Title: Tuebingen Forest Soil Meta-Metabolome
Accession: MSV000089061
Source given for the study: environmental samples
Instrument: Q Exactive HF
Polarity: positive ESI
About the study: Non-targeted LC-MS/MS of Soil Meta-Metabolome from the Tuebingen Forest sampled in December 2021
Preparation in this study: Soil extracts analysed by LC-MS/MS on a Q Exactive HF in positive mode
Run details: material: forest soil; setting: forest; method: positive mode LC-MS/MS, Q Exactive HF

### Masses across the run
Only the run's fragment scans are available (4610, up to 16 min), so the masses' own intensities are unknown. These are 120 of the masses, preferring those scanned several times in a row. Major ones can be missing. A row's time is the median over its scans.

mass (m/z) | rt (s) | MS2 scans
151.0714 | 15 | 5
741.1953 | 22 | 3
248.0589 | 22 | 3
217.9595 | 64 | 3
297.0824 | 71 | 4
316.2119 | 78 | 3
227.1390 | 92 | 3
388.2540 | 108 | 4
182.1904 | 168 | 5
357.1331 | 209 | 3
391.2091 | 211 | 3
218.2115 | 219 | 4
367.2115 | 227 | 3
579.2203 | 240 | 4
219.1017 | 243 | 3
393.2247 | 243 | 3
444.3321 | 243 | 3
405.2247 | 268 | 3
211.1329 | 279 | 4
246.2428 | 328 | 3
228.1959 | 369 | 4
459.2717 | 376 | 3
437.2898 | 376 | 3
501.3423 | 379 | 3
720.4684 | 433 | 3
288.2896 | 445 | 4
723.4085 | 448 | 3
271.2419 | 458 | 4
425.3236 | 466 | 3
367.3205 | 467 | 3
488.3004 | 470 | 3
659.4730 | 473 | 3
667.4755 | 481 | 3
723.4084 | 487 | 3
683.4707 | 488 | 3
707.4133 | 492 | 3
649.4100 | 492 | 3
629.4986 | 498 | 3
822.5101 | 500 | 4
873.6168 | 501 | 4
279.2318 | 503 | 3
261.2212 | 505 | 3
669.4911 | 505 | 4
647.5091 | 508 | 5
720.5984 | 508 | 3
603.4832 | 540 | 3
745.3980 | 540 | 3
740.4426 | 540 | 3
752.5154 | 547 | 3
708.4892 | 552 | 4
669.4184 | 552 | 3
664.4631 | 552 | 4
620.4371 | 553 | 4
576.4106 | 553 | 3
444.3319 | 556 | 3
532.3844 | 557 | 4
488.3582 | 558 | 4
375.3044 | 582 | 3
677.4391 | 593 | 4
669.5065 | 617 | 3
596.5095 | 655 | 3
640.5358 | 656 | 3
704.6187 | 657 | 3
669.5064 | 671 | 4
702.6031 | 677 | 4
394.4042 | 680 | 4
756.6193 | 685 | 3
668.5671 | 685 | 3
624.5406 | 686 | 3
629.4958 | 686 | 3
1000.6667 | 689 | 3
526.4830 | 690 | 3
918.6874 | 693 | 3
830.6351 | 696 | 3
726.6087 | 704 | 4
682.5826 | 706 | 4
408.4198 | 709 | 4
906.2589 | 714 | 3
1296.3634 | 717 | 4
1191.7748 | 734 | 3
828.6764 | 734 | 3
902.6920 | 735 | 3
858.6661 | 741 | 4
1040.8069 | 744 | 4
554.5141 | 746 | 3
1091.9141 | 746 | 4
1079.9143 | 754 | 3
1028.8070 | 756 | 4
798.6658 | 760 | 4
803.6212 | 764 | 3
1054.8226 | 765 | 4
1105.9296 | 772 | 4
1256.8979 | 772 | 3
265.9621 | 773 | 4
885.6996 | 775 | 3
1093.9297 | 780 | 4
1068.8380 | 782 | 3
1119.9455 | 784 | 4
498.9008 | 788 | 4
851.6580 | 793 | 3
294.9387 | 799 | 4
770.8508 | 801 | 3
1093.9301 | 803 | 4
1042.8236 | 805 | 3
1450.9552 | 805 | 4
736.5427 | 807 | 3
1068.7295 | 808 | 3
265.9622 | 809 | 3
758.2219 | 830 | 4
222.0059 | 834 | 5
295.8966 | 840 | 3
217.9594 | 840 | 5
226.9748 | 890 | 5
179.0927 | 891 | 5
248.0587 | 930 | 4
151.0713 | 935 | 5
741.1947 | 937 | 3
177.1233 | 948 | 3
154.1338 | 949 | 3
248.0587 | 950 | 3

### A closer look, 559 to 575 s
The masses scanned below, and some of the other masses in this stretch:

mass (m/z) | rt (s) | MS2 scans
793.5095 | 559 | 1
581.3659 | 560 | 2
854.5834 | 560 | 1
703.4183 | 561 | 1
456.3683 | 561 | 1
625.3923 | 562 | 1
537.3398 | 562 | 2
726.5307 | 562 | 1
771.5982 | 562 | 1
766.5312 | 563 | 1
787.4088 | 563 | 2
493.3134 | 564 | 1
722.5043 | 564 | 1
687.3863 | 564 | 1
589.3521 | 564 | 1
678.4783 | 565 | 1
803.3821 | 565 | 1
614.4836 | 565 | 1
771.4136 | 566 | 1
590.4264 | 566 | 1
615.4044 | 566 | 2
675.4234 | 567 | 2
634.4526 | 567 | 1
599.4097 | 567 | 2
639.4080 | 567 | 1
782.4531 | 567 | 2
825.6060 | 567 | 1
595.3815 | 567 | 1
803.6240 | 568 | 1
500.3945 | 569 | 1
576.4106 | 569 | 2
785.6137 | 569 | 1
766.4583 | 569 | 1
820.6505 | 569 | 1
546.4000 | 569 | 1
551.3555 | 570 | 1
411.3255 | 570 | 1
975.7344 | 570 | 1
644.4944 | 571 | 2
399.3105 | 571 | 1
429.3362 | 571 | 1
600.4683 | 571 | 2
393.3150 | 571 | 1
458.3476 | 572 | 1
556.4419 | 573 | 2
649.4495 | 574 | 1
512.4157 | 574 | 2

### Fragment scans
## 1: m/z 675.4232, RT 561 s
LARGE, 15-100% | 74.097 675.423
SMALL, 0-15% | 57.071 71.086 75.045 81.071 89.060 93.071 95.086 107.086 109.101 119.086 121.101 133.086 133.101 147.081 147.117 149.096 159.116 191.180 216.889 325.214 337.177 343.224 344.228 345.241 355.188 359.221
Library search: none. No formula scored well. By mass alone: 119.086 C9H11+, 109.101 C8H13+, 107.086 C8H11+, 95.086 C7H11+, 89.060 C4H9O2+.

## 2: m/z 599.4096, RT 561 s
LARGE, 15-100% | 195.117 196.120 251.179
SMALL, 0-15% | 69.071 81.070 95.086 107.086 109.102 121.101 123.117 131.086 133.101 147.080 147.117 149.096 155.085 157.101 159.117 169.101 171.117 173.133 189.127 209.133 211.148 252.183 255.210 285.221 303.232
Ion formula probably C40H55O4+.

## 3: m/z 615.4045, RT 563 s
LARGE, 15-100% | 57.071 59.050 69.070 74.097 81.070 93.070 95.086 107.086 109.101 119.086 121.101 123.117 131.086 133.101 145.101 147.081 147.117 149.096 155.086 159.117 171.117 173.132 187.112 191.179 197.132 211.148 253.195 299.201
Assigned ions: 211.148 C16H19+, 155.086 C12H11+, 59.050 C3H7O+. Ion formula probably C40H55O5+.

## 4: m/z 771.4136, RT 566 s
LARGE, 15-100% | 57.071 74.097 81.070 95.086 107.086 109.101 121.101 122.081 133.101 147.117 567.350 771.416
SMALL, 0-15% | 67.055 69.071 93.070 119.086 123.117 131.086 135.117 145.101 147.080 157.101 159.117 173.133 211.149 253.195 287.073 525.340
Likely formula C37H64O15 ([M+Na]+, ion C37H64NaO15+). This ion alone may not settle the call.

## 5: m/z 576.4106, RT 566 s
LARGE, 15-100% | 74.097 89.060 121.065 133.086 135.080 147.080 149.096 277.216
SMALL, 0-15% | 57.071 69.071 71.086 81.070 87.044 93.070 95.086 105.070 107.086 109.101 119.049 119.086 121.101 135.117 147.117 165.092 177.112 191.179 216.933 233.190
Assigned product ions: 149.096 C10H13O+, 135.080 C9H11O+, 121.065 C8H9O+, 89.060 C4H9O2+. Tentatively Anapoe-X-114, CC(C)(C)CC(C)(C)c1ccc(OCCOCCOCCOCCOCCOCCOCCOCCO)cc1 or a related isomer (C30H54O9, [M+NH4]+).
Ranked candidates for C30H54O9 [M+NH4]+: Anapoe-X-114, CC(C)(C)CC(C)(C)c1ccc(OCCOCCOCCOCCOCCOCCOCCOCCO)cc1 (41%); CCCCCCCCc1ccc(OCCOCCOCCOCCOCCOCCOCCOCCO)cc1 (9%); none of these (50%)

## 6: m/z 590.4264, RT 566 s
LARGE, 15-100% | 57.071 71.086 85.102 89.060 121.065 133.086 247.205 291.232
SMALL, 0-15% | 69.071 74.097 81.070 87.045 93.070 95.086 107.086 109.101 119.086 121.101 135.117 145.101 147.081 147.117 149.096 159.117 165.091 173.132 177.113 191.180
Fragments: 85.102 C6H13+, 71.086 C5H11+, 57.071 C4H9+. Tentatively CCCCCCCCCc1ccc(OCCOCCOCCOCCOCCOCCOCCOCCO)cc1 or a related isomer (C31H56O9, [M+NH4]+). Class: Phenol ethers.
Ranked candidates for C31H56O9 [M+NH4]+: CCCCCCCCCc1ccc(OCCOCCOCCOCCOCCOCCOCCOCCO)cc1 (42%); CCCCCCC(C)(C)c1ccc(OCCOCCOCCOCCOCCOCCOCCOCCO)cc1 (7%); CCC(C)CCC(CC)c1ccc(OCCOCCOCCOCCOCCOCCOCCOCCO)cc1 (3%); none of these (48%)

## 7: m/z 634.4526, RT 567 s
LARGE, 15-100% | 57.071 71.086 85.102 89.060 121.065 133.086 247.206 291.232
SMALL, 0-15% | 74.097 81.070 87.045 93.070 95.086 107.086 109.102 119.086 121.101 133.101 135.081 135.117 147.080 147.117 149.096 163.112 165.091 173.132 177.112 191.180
Nonoxynol-9, CCCCCCCCCc1ccc(OCCOCCOCCOCCOCCOCCOCCOCCOCCO)cc1 or a close isomer (C33H60O10, [M+NH4]+).
Ranked candidates for C33H60O10 [M+NH4]+: Nonoxynol-9, CCCCCCCCCc1ccc(OCCOCCOCCOCCOCCOCCOCCOCCOCCO)cc1 (47%); CCC(C)CC(C)(CC)c1ccc(OCCOCCOCCOCCOCCOCCOCCOCCOCCO)cc1 (7%); CCC(C)CCC(CC)c1ccc(OCCOCCOCCOCCOCCOCCOCCOCCOCCO)cc1 (5%); CCCCCCC(C)(C)c1ccc(OCCOCCOCCOCCOCCOCCOCCOCCOCCO)cc1 (4%); none of these (37%)

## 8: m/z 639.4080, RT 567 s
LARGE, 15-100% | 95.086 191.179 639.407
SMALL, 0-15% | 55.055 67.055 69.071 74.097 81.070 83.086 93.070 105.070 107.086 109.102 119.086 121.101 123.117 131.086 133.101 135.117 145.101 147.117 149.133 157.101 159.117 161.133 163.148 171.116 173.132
Elutes with scan 7, and the two masses fit one molecule, C33H60O10, as [M+NH4]+ there and [M+Na]+ here. Tentatively Nonoxynol-9, CCCCCCCCCc1ccc(OCCOCCOCCOCCOCCOCCOCCOCCOCCO)cc1 or a related isomer (C33H60O10, [M+Na]+). This ion alone may not settle the call.

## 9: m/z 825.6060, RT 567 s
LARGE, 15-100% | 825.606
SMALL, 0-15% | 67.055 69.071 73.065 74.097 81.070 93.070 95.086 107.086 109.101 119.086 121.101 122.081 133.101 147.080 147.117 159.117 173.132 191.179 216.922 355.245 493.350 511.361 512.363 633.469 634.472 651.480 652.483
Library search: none. No formula scored well. By mass alone: 109.101 C8H13+, 107.086 C8H11+, 95.086 C7H11+, 93.070 C7H9+, 81.070 C6H9+.

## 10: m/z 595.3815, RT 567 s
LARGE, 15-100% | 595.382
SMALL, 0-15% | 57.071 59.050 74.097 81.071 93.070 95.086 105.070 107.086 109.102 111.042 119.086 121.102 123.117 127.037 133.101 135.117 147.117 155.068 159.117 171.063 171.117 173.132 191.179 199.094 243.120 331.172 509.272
Appears at about the same time as scan 6, and together they fit one molecule, C31H56O9, as [M+NH4]+ there and [M+Na]+ here. Going by this scan only: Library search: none. No formula scored well. By mass alone: 119.086 C9H11+, 109.102 C8H13+, 107.086 C8H11+, 95.086 C7H11+, 93.070 C7H9+.

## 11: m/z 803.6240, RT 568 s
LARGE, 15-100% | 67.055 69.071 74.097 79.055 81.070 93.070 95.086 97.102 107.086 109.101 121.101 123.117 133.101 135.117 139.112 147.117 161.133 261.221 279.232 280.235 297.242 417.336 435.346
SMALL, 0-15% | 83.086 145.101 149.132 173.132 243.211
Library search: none. No formula scored well. By mass alone: 139.112 C9H15O+, 109.101 C8H13+, 95.086 C7H11+, 93.070 C7H9+, 81.070 C6H9+.

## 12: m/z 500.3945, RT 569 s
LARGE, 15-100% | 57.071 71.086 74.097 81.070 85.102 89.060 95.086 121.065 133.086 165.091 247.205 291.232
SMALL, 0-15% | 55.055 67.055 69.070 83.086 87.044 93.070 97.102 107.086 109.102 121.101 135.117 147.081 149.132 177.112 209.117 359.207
Assigned product ions: 247.205 C17H27O+, 165.091 C10H13O2+, 121.065 C8H9O+, 85.102 C6H13+, 71.086 C5H11+, 57.071 C4H9+. Ion formula C28H54NO6+; adduct and structure open.

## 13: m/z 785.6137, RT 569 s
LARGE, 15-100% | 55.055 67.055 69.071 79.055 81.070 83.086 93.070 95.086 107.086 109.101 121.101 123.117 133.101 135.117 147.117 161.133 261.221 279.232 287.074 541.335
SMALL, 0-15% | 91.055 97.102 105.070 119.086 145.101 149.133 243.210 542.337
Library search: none. No formula scored well. By mass alone: 109.101 C8H13+, 107.086 C8H11+, 95.086 C7H11+, 93.070 C7H9+, 81.070 C6H9+.

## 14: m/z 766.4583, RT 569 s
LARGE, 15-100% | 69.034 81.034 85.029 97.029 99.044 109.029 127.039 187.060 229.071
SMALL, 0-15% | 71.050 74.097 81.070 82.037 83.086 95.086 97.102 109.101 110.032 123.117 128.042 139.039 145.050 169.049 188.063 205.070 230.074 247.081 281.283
Elutes with scan 4, and the two masses fit one molecule, C37H64O15, as [M+Na]+ there and [M+NH4]+ here. That would make the ion C37H68NO15+.

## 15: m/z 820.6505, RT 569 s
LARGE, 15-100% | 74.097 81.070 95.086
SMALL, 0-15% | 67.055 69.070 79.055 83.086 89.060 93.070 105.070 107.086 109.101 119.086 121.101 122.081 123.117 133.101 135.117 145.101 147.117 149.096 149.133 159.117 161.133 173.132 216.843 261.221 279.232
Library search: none. No formula scored well. By mass alone: 109.101 C8H13+, 107.086 C8H11+, 95.086 C7H11+, 93.070 C7H9+, 81.070 C6H9+.

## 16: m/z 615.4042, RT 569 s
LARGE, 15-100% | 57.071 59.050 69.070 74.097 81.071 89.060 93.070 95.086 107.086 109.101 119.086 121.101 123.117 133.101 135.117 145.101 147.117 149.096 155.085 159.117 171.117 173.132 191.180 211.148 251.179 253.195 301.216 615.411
Fragments: 173.132 C13H17+, 171.117 C13H15+, 95.086 C7H11+, 59.050 C3H7O+. Ion formula probably C40H55O5+.

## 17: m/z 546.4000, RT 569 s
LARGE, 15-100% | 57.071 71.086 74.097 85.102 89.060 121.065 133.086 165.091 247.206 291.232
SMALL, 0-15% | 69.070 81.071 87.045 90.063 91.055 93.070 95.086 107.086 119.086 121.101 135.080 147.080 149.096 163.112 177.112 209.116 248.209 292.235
[M+NH4]+ of C29H52O8; best candidate, uncertain: CCCCCCCCCc1ccc(OCCOCCOCCOCCOCCOCCOCCO)cc1. Class: Phenol ethers.
Ranked candidates for C29H52O8 [M+NH4]+: CCCCCCCCCc1ccc(OCCOCCOCCOCCOCCOCCOCCO)cc1 (53%); CCCCCCC(C)(C)c1ccc(OCCOCCOCCOCCOCCOCCOCCO)cc1 (9%); CCC(C)CCC(CC)c1ccc(OCCOCCOCCOCCOCCOCCOCCO)cc1 (4%); none of these (34%)

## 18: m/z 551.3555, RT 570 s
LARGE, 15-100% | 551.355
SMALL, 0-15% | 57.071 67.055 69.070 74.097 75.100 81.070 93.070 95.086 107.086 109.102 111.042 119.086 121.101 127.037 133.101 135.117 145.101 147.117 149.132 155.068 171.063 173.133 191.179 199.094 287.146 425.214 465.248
Comes out with scan 17, and the two masses fit one molecule, C29H52O8, as [M+NH4]+ there and [M+Na]+ here. So this ion is probably C29H52NaO8+.

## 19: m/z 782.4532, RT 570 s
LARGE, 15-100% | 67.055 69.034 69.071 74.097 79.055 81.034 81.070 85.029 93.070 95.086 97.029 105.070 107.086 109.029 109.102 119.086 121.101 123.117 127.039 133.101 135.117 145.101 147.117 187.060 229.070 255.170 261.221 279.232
Ion formula probably C37H68NO16+. This scan alone may not settle the call.

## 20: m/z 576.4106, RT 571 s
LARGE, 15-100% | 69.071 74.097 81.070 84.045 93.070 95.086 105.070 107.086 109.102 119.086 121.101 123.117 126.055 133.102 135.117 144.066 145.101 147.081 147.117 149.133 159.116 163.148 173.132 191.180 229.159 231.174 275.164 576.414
Ion formula C30H58NO9+; adduct and structure open. This scan alone may not settle the call.

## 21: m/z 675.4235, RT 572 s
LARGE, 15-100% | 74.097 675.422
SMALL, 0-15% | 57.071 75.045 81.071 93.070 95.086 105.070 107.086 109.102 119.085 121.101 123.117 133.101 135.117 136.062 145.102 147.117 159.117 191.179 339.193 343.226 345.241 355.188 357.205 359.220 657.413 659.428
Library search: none. No formula scored well. Mass differences fit H2O to 657.413. By mass alone: 136.062 C5H6N5+, 119.085 C9H11+, 109.102 C8H13+, 107.086 C8H11+, 95.086 C7H11+.

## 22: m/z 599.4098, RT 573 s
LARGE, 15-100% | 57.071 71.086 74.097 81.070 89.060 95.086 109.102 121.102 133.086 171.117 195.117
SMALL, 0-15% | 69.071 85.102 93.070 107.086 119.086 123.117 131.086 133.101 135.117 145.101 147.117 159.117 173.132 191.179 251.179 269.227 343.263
Ion formula probably C40H55O4+. This scan alone may not settle the call.

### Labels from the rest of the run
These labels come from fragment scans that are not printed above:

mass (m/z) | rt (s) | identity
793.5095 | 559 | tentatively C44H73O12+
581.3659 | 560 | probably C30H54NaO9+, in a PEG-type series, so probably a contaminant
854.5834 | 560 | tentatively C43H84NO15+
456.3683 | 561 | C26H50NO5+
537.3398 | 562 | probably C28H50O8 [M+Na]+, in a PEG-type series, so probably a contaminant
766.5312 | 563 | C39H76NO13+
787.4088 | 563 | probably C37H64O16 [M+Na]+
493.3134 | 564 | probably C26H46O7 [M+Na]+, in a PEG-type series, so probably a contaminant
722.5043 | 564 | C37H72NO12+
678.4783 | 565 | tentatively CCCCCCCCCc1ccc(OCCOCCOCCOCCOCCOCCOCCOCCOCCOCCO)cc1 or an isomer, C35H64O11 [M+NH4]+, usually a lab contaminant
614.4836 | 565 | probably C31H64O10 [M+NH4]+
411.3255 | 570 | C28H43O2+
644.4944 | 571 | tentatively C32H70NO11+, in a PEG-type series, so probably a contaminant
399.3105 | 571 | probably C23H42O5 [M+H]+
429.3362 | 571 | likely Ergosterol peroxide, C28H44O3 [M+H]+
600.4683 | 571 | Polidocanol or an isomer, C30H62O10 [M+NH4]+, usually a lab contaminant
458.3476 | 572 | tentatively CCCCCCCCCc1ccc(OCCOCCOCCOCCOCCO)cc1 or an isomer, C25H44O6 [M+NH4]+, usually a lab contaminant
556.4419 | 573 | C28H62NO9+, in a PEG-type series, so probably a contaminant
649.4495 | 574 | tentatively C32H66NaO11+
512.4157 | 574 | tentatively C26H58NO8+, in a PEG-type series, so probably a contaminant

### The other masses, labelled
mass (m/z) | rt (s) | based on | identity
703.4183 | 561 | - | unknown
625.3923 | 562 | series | probably an ethoxylated polymer, one of a series 44.026 Da apart in neutral mass
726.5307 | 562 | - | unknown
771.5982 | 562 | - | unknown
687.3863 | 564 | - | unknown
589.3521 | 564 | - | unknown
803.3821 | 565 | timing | probably [M+K]+ of the molecule that gives 787.4088 (C37H64O16)
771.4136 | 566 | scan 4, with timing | probably [M+Na]+ of the molecule that gives 766.4583 (C37H64O15)
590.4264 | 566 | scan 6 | tentatively CCCCCCCCCc1ccc(OCCOCCOCCOCCOCCOCCOCCOCCO)cc1 or an isomer, C31H56O9 [M+NH4]+, usually a lab contaminant
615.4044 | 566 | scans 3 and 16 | tentatively C40H55O5+
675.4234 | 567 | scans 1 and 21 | unknown
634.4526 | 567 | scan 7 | Nonoxynol-9 or an isomer, C33H60O10 [M+NH4]+, usually a lab contaminant
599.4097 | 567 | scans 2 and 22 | tentatively C40H55O4+
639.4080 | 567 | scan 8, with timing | probably [M+Na]+ of the molecule that gives 634.4526 (Nonoxynol-9 or an isomer), usually a lab contaminant
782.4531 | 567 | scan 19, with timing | probably [M+NH4]+ of the molecule that gives 787.4088 (C37H64O16)
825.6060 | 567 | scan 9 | unknown
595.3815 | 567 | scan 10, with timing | probably [M+Na]+ of the molecule that gives 590.4264 (tentatively CCCCCCCCCc1ccc(OCCOCCOCCOCCOCCOCCOCCOCCO)cc1 or an isomer), usually a lab contaminant
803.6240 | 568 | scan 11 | unknown
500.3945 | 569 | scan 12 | C28H54NO6+
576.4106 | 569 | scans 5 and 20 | tentatively Anapoe-X-114 or an isomer, C30H54O9 [M+NH4]+, usually a lab contaminant
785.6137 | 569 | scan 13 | unknown
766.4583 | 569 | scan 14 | probably C37H64O15 [M+NH4]+
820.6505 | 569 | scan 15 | unknown
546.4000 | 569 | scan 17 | tentatively CCCCCCCCCc1ccc(OCCOCCOCCOCCOCCOCCOCCO)cc1, C29H52O8 [M+NH4]+, usually a lab contaminant
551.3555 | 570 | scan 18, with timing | probably [M+Na]+ of the molecule that gives 546.4000 (tentatively CCCCCCCCCc1ccc(OCCOCCOCCOCCOCCOCCOCCO)cc1), usually a lab contaminant
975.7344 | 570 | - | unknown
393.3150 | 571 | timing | probably [M+H-2H2O]+ of the molecule that gives 429.3362 (likely Ergosterol peroxide)

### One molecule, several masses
- At 563 s, 3 masses probably come from one molecule, C37H64O16: 787.4088 [M+Na]+, 782.4531 [M+NH4]+ and 803.3821 [M+K]+.
- At 566 s, 2 masses probably come from one molecule, tentatively CCCCCCCCCc1ccc(OCCOCCOCCOCCOCCOCCOCCOCCO)cc1 or an isomer (C31H56O9), usually a lab contaminant: 590.4264 [M+NH4]+ and 595.3815 [M+Na]+.
- At 567 s, 2 masses probably come from one molecule, Nonoxynol-9 or an isomer (C33H60O10), usually a lab contaminant: 634.4526 [M+NH4]+ and 639.4080 [M+Na]+.
- At 569 s, 2 masses probably come from one molecule, C37H64O15: 766.4583 [M+NH4]+ and 771.4136 [M+Na]+.
- At 569 s, 2 masses probably come from one molecule, tentatively CCCCCCCCCc1ccc(OCCOCCOCCOCCOCCOCCOCCO)cc1 (C29H52O8), usually a lab contaminant: 546.4000 [M+NH4]+ and 551.3555 [M+Na]+.
- At 571 s, 2 masses probably come from one molecule, likely Ergosterol peroxide (C28H44O3): 429.3362 [M+H]+ and 393.3150 [M+H-2H2O]+.